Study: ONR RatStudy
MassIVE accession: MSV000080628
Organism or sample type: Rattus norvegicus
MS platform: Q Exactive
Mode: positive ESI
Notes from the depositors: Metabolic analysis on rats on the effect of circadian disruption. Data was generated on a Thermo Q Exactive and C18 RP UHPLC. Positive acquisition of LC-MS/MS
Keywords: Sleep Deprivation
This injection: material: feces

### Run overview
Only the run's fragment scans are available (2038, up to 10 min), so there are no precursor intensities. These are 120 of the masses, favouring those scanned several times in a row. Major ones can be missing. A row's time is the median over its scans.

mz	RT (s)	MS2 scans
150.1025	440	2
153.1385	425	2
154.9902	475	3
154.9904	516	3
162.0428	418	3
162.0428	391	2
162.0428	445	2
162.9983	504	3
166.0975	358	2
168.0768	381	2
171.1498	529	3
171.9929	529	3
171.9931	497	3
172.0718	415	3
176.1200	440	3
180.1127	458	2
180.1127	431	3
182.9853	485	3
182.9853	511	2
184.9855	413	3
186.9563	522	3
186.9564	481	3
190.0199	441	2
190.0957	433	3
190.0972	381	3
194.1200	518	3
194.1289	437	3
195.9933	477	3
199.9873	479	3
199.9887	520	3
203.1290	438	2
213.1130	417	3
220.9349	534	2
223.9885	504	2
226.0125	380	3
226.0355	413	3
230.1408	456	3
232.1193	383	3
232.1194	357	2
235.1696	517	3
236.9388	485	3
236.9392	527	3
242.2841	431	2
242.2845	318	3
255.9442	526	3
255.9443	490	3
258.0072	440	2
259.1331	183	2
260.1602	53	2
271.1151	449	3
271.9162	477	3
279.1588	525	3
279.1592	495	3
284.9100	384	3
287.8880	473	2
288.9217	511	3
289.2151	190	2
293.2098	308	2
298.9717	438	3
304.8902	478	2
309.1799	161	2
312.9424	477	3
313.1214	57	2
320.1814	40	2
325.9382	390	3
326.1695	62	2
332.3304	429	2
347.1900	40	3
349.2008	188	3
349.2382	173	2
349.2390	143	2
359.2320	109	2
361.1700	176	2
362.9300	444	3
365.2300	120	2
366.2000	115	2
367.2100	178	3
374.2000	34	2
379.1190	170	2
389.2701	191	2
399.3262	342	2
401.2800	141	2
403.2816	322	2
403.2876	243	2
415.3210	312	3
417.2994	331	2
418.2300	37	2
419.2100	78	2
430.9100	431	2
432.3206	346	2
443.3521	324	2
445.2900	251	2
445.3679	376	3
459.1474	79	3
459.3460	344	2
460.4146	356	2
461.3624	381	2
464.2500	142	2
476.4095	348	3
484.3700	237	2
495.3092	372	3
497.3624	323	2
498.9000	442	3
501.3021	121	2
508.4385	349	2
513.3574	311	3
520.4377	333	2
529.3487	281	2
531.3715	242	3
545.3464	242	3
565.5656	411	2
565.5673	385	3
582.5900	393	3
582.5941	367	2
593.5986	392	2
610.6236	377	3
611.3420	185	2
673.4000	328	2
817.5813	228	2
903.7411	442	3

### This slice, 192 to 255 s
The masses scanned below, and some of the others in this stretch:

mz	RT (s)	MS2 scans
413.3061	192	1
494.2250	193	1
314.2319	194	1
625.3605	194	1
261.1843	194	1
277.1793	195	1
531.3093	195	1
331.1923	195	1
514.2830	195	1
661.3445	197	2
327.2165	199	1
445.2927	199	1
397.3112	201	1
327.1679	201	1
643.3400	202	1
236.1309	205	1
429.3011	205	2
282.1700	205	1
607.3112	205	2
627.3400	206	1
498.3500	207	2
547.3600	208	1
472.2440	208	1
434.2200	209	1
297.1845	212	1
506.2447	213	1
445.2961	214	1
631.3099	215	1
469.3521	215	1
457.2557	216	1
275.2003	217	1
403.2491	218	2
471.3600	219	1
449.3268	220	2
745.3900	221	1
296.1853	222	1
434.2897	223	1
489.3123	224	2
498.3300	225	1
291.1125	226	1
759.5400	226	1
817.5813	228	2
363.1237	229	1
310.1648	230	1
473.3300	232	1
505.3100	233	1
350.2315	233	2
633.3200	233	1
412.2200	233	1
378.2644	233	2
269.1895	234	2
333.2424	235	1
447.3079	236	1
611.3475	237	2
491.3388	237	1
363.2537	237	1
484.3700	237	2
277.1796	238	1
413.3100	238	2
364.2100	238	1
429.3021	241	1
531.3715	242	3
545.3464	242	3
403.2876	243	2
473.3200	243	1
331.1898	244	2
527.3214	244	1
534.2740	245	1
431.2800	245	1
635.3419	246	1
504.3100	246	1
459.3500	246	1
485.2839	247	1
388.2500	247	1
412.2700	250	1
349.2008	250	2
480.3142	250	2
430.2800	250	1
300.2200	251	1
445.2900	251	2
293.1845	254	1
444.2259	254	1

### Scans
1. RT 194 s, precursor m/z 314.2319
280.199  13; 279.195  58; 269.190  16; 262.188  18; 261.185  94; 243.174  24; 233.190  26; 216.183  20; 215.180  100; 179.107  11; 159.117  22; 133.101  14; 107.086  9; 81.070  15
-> The ion is C17H32NO4+.
Assigned peaks: 81.070: C6H9+; 107.086: C8H11+; 133.101: C10H13+; 159.117: C12H15+; 215.180: C16H23+; 233.190: C16H25O+; 243.174: C17H23O+; 261.185: C17H25O2+ (loss of 2 H2O + NH3); 279.195: C17H27O3+ (loss of H2O + NH3)

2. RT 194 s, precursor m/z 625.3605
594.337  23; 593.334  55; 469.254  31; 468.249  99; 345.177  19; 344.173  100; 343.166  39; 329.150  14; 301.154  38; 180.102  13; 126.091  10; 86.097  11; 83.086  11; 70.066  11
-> Ion C34H49N4O7+, likely [M+H]+ of C34H48N4O7; structure open. Likely class: Tetrapyrroles and derivatives.
Assigned peaks: 70.066: C4H8N+; 83.086: C6H11+; 86.097: C5H12N+; 126.091: C7H12NO+; 180.102: C10H14NO2+; 301.154: C17H21N2O3+; 329.150: C18H21N2O4+; 343.166: C19H23N2O4+; 344.173: C19H24N2O4+•; 468.249: C26H34N3O5+; 593.334: C33H45N4O6+ (loss of CH4O)

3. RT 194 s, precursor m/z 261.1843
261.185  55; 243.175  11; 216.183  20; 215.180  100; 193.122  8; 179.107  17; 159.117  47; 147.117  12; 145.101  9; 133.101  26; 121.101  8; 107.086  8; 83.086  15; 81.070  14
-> The ion is C17H25O2+.
Assigned peaks: 81.070: C6H9+; 83.086: C6H11+; 107.086: C8H11+; 121.101: C9H13+; 133.101: C10H13+; 145.101: C11H13+; 147.117: C11H15+; 159.117: C12H15+; 179.107: C11H15O2+ (loss of C6H10); 193.122: C12H17O2+ (loss of C5H8); 215.180: C16H23+ (loss of CH2O2); 243.175: C17H23O+ (loss of H2O); 261.185: C17H25O2+ (precursor)

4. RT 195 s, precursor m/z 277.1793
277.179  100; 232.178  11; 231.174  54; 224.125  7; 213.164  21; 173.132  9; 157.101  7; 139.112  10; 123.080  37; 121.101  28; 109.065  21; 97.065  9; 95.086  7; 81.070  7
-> The ion is C17H25O3+.
Assigned peaks: 81.070: C6H9+; 95.086: C7H11+; 97.065: C6H9O+; 109.065: C7H9O+; 121.101: C9H13+; 123.080: C8H11O+; 139.112: C9H15O+; 157.101: C12H13+; 173.132: C13H17+; 213.164: C16H21+ (loss of CH2O2 + H2O); 231.174: C16H23O+ (loss of CH2O2); 277.179: C17H25O3+ (precursor)

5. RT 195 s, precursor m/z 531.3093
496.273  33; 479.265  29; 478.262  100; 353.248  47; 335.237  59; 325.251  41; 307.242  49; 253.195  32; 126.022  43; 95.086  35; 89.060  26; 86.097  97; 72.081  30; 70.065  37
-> Tentatively CC(C=CC(=O)NCCS(=O)(=O)O)C1CCC2C3C(O)C(O)C4CC(O)CCC4(C)C3CCC12C (C26H43NO7S, [M+NH4]+). Likely class: Steroids and steroid derivatives.
Assigned peaks: 70.065: C4H8N+; 72.081: C4H10N+; 86.097: C5H12N+; 95.086: C7H11+; 126.022: C2H8NO3S+; 253.195: C19H25+; 325.251: C18H33N2O3+; 478.262: C26H40NO5S+ (loss of 2 H2O + NH3); 496.273: C26H42NO6S+ (loss of H2O + NH3)
Possible structures for C26H43NO7S [M+NH4]+ (probability): CC(C=CC(=O)NCCS(=O)(=O)O)C1CCC2C3C(O)C(O)C4CC(O)CCC4(C)C3CCC12C: 0.57; none of these: 0.43

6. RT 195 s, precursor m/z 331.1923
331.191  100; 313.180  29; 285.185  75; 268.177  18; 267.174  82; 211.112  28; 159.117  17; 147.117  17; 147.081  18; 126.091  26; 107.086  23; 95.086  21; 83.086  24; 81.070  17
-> The ion is C20H27O4+.
Assigned peaks: 81.070: C6H9+; 83.086: C6H11+; 95.086: C7H11+; 107.086: C8H11+; 147.081: C10H11O+; 147.117: C11H15+; 159.117: C12H15+; 211.112: C15H15O+; 267.174: C19H23O+ (loss of CH2O2 + H2O); 285.185: C19H25O2+ (loss of CH2O2); 313.180: C20H25O3+ (loss of H2O); 331.191: C20H27O4+ (precursor)

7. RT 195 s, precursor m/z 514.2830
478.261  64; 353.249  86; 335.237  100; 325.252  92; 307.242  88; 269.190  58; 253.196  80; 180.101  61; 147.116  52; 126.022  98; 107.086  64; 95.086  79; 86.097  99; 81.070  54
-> Appears at about the same time as scan 5, and together they fit one molecule, C26H43NO7S, as [M+NH4]+ there and [M+H]+ here. So this ion is probably C26H44NO7S+.
Assigned peaks: 81.070: C6H9+; 86.097: C5H12N+; 95.086: C7H11+; 107.086: C8H11+; 126.022: C2H8NO3S+; 147.116: C11H15+; 180.101: C10H14NO2+; 253.196: C19H25+; 269.190: C19H25O+; 307.242: C23H31+; 325.252: C23H33O+; 335.237: C24H31O+; 353.249: C24H33O2+; 478.261: C26H40NO5S+ (loss of 2 H2O)
Possible structures for C26H43NO7S [M+H]+ (probability): CC(=CCC(=O)NCCS(=O)(=O)O)C1CCC2C3C(O)C(O)C4CC(O)CCC4(C)C3CCC12C (in silico): 0.18; none of these: 0.82

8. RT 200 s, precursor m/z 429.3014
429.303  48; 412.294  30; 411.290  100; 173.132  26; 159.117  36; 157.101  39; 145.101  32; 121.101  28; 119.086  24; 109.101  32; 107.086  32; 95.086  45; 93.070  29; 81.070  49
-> Losses from the precursor: H2O to 411.290. By mass alone: 173.132 C13H17+, 159.117 C12H15+, 157.101 C12H13+, 145.101 C11H13+, 121.101 C9H13+, 119.086 C9H11+, 109.101 C8H13+, 107.086 C8H11+, 95.086 C7H11+, 93.070 C7H9+, 81.070 C6H9+.

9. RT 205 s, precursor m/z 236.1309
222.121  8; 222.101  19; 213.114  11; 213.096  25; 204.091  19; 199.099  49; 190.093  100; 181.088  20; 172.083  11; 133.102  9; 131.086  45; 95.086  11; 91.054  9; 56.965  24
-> No confident match or formula.

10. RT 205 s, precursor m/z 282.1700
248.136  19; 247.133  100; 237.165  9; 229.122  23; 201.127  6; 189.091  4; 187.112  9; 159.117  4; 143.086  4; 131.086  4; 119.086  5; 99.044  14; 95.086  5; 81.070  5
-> Ion C15H24NO4+, likely [M+NH4]+ of C15H20O4; structure open.
Assigned peaks: 81.070: C6H9+; 95.086: C7H11+; 99.044: C5H7O2+; 119.086: C9H11+; 131.086: C10H11+; 159.117: C12H15+; 187.112: C13H15O+; 201.127: C14H17O+; 229.122: C15H17O2+ (loss of 2 H2O + NH3); 247.133: C15H19O3+ (loss of H2O + NH3)

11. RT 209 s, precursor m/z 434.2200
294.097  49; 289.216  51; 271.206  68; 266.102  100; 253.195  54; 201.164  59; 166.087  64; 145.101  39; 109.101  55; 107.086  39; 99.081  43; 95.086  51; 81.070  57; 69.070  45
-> Best ion formula, uncertain: C20H36NO7S+.
Assigned peaks: 69.070: C5H9+; 81.070: C6H9+; 95.086: C7H11+; 99.081: C6H11O+; 107.086: C8H11+; 109.101: C8H13+; 145.101: C11H13+; 166.087: C9H12NO2+; 201.164: C15H21+; 253.195: C19H25+; 271.206: C19H27O+; 289.216: C19H29O2+

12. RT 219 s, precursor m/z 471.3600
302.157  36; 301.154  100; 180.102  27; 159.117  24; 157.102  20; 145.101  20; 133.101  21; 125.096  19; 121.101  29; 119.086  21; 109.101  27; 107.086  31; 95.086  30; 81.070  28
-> By mass alone: 159.117 C12H15+, 157.102 C12H13+, 145.101 C11H13+, 133.101 C10H13+, 121.101 C9H13+, 119.086 C9H11+, 109.101 C8H13+, 107.086 C8H11+, 95.086 C7H11+, 81.070 C6H9+.

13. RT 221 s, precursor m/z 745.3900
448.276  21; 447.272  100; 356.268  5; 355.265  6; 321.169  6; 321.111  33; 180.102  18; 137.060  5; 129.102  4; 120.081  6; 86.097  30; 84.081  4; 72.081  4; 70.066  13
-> By mass alone: 120.081 C8H10N+, 86.097 C5H12N+, 70.066 C4H8N+. Possible markers: 86.097 (leucine or isoleucine immonium).

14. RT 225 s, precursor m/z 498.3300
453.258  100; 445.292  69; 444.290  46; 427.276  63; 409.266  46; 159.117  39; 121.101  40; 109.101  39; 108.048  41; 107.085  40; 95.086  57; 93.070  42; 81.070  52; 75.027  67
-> By mass alone: 159.117 C12H15+, 121.101 C9H13+, 109.101 C8H13+, 107.085 C8H11+, 95.086 C7H11+, 93.070 C7H9+, 81.070 C6H9+.

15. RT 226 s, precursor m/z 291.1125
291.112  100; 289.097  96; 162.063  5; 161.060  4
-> Formula candidates: C18H15N2O2+, score 0.86; C10H19N4O4S+, score 0.10. The first would be C18H14N2O2 as [M+H]+.

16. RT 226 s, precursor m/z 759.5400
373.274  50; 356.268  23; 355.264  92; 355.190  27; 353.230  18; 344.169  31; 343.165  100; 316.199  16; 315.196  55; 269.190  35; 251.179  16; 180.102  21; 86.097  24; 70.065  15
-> By mass alone: 86.097 C5H12N+, 70.065 C4H8N+. Possible markers: 86.097 (leucine or isoleucine immonium), 70.065 (proline immonium).

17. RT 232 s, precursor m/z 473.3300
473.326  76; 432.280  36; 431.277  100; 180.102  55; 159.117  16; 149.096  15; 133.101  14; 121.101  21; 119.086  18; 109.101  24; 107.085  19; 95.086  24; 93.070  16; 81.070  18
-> By mass alone: 159.117 C12H15+, 133.101 C10H13+, 121.101 C9H13+, 119.086 C9H11+, 109.101 C8H13+, 107.085 C8H11+, 95.086 C7H11+, 93.070 C7H9+, 81.070 C6H9+.

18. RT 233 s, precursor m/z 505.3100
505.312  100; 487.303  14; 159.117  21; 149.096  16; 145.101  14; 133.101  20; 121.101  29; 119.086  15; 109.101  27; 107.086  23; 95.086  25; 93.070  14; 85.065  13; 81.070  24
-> By mass alone: 159.117 C12H15+, 145.101 C11H13+, 133.101 C10H13+, 121.101 C9H13+, 119.086 C9H11+, 109.101 C8H13+, 107.086 C8H11+, 95.086 C7H11+, 93.070 C7H9+, 81.070 C6H9+. Formula candidates: C36H41O2+, score 0.48; C28H45N2O4S+, score 0.40; C24H45N2O9+, score 0.12.

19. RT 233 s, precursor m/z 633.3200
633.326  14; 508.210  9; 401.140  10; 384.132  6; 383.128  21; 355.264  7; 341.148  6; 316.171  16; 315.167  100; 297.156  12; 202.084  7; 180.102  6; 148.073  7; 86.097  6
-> By mass alone: 86.097 C5H12N+.

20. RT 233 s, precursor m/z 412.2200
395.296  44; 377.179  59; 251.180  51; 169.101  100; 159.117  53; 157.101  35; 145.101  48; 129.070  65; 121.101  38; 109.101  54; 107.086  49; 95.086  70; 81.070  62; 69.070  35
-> By mass alone: 169.101 C13H13+, 159.117 C12H15+, 157.101 C12H13+, 145.101 C11H13+, 129.070 C10H9+, 121.101 C9H13+, 109.101 C8H13+, 107.086 C8H11+, 95.086 C7H11+, 81.070 C6H9+, 69.070 C5H9+. Formula candidates: C17H34NO10+, score 0.20.

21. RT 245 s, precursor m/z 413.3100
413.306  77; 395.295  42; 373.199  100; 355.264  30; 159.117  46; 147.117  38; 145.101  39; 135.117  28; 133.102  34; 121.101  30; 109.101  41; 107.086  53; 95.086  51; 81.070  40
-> By mass alone: 159.117 C12H15+, 147.117 C11H15+, 145.101 C11H13+, 135.117 C10H15+, 133.102 C10H13+, 121.101 C9H13+, 109.101 C8H13+, 107.086 C8H11+, 95.086 C7H11+, 81.070 C6H9+.

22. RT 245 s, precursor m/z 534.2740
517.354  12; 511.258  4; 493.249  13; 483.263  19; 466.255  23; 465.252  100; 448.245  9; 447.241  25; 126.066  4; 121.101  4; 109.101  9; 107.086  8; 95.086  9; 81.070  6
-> By mass alone: 109.101 C8H13+, 107.086 C8H11+, 95.086 C7H11+, 81.070 C6H9+.

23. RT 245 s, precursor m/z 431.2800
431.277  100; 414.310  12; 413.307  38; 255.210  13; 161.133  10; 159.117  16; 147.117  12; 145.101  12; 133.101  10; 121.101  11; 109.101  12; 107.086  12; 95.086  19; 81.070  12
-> Ion C24H40NaO5+, likely [M+Na]+ of C24H40O5; structure open. Likely class: Steroids and steroid derivatives.
Assigned peaks: 81.070: C6H9+; 95.086: C7H11+; 107.086: C8H11+; 109.101: C8H13+; 121.101: C9H13+; 133.101: C10H13+; 145.101: C11H13+; 147.117: C11H15+; 159.117: C12H15+; 161.133: C12H17+; 255.210: C19H27+; 431.277: C24H40NaO5+ (precursor)
Possible structures for C24H40O5 [M+Na]+ (probability): cholic acid, CC(CCC(=O)O)C1CCC2C3C(O)CC4CC(O)CCC4(C)C3CC(O)C12C: 0.22; CC(C(=O)OCCO)C1CCC2C3C(O)CC4CC(O)CCC4(C)C3CCC12C: 0.05; 3alpha,11beta,12beta-Trihydroxy-5beta-cholan-24-oic Acid, CC(CCC(=O)O)C1CCC2C3CCC4CC(O)CCC4(C)C3C(O)C(O)C12C: 0.04; 6a,12a-Dihydroxylithocholic acid, CC(CCC(=O)O)C1CCC2C3CC(O)C4CC(O)CCC4(C)C3CC(O)C12C: 0.04; 1,3,12-Trihydroxycholan-24-oic acid, CC(CCC(=O)O)C1CCC2C3CCC4CC(O)CC(O)C4(C)C3CC(O)C12C: 0.03; none of these: 0.62

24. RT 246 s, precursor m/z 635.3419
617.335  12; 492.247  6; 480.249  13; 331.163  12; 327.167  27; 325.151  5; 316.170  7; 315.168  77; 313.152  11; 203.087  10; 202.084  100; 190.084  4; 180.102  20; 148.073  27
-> Best ion formula, uncertain: C33H48N4NaO7+.
Assigned peaks: 148.073: C7H11NNaO+; 180.102: C10H14NO2+; 190.084: C9H13NNaO2+; 202.084: C10H13NNaO2+; 492.247: C26H35N3NaO5+; 617.335: C33H46N4NaO6+ (loss of H2O)

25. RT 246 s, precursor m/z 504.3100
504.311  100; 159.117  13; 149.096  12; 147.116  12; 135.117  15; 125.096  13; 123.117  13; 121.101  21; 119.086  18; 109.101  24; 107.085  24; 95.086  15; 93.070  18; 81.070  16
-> By mass alone: 159.117 C12H15+, 135.117 C10H15+, 123.117 C9H15+, 121.101 C9H13+, 119.086 C9H11+, 109.101 C8H13+, 107.085 C8H11+, 95.086 C7H11+, 93.070 C7H9+, 81.070 C6H9+. Formula candidates: C32H42NO4+, score 0.33; C25H47NO7P+, score 0.18.

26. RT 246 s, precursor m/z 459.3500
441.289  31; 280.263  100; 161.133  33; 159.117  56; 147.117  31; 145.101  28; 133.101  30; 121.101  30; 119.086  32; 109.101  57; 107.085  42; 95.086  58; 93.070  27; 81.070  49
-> The ion is C29H47O4+.
Assigned peaks: 81.070: C6H9+; 93.070: C7H9+; 95.086: C7H11+; 107.085: C8H11+; 109.101: C8H13+; 119.086: C9H11+; 121.101: C9H13+; 133.101: C10H13+; 145.101: C11H13+; 147.117: C11H15+; 159.117: C12H15+; 161.133: C12H17+

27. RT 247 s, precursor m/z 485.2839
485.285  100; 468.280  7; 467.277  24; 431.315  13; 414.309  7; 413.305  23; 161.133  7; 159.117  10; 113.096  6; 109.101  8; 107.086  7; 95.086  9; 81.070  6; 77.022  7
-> By mass alone: 161.133 C12H17+, 159.117 C12H15+, 109.101 C8H13+, 107.086 C8H11+, 95.086 C7H11+, 81.070 C6H9+, 77.022 C2H5O3+.

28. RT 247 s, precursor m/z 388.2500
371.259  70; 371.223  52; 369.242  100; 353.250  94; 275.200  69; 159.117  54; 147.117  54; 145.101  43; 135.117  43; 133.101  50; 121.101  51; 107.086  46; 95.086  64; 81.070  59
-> Losses from the precursor: NH3 to 371.223. By mass alone: 159.117 C12H15+, 147.117 C11H15+, 145.101 C11H13+, 135.117 C10H15+, 133.101 C10H13+, 121.101 C9H13+, 107.086 C8H11+, 95.086 C7H11+, 81.070 C6H9+.

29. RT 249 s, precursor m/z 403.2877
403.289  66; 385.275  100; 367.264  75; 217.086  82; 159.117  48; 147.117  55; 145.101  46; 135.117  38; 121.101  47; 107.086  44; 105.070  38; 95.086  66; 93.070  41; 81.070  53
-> By mass alone: 159.117 C12H15+, 147.117 C11H15+, 145.101 C11H13+, 135.117 C10H15+, 121.101 C9H13+, 107.086 C8H11+, 105.070 C8H9+, 95.086 C7H11+, 93.070 C7H9+, 81.070 C6H9+.

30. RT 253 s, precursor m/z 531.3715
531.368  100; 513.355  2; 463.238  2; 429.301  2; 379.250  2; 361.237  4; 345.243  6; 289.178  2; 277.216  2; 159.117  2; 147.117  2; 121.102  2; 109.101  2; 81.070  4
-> Best ion formula, uncertain: C32H51O6+. This scan alone may not settle the call.
Assigned peaks: 81.070: C6H9+; 109.101: C8H13+; 121.102: C9H13+; 147.117: C11H15+; 159.117: C12H15+; 277.216: C18H29O2+; 345.243: C22H33O3+; 361.237: C22H33O4+; 379.250: C22H35O5+; 429.301: C27H41O4+; 513.355: C32H49O5+ (loss of H2O); 531.368: C32H51O6+ (precursor)

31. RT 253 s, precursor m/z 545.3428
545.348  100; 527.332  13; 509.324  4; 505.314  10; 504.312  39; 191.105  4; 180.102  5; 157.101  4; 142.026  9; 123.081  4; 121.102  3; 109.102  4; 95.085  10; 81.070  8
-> Losses from the precursor: H2O to 527.332, 2 H2O to 509.324. By mass alone: 157.101 C12H13+, 121.102 C9H13+, 109.102 C8H13+, 95.085 C7H11+, 81.070 C6H9+.

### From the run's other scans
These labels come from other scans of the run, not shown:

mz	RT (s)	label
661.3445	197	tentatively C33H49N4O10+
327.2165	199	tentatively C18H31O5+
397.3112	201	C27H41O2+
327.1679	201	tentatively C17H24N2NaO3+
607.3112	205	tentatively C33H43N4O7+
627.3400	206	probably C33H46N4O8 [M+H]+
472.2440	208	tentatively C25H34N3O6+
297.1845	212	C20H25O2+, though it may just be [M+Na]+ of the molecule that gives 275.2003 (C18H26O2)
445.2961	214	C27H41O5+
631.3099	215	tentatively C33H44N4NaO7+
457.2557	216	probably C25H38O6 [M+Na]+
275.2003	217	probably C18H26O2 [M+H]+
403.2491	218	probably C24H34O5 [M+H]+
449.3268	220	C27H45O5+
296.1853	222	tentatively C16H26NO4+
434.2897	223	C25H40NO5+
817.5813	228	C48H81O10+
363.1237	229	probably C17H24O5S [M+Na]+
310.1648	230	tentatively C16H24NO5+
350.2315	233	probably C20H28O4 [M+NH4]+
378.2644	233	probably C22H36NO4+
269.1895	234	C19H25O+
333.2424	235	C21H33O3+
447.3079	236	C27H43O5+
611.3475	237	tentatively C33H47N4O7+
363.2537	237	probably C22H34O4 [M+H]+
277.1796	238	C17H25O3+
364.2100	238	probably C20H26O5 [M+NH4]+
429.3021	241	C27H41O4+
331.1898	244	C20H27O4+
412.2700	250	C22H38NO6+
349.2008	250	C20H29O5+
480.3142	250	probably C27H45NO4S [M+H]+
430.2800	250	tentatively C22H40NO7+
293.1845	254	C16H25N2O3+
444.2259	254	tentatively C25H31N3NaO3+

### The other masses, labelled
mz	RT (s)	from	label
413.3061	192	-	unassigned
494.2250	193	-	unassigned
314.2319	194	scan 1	C17H32NO4+
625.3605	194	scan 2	probably C34H48N4O7 [M+H]+
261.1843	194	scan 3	C17H25O2+
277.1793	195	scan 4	C17H25O3+
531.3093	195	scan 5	tentatively CC(C=CC(=O)NCCS(=O)(=O)O)C1CCC2C3C(O)C(O)C4CC(O)CCC4(C)C3CCC12C, C26H43NO7S [M+NH4]+
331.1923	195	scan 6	C20H27O4+
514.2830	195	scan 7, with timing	probably [M+H]+ of the molecule that gives 531.3093 (C26H43NO7S)
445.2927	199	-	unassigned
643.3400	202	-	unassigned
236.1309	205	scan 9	unassigned
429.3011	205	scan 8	unassigned
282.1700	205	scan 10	probably C15H20O4 [M+NH4]+
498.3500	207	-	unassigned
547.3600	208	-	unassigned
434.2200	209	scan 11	tentatively C20H36NO7S+
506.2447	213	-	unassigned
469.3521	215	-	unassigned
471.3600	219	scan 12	unassigned
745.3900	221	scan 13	unassigned
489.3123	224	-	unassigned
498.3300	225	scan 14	unassigned
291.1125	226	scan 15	unassigned
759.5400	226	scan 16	unassigned
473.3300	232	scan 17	unassigned
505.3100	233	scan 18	unassigned
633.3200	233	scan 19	unassigned
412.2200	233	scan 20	unassigned
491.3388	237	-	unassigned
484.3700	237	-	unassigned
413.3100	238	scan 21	unassigned
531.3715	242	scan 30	tentatively C32H51O6+
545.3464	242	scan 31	unassigned
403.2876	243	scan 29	unassigned
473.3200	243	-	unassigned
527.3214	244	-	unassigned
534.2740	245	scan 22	unassigned
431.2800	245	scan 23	probably C24H40O5 [M+Na]+
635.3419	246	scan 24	tentatively C33H48N4NaO7+
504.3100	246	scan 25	unassigned
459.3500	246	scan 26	C29H47O4+
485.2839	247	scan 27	unassigned
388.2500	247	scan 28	unassigned
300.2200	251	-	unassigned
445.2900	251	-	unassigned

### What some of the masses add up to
- At 195 s, 2 masses probably come from one molecule, tentatively CC(C=CC(=O)NCCS(=O)(=O)O)C1CCC2C3C(O)C(O)C4CC(O)CCC4(C)C3CCC12C (C26H43NO7S): 531.3093 [M+NH4]+ and 514.2830 [M+H]+.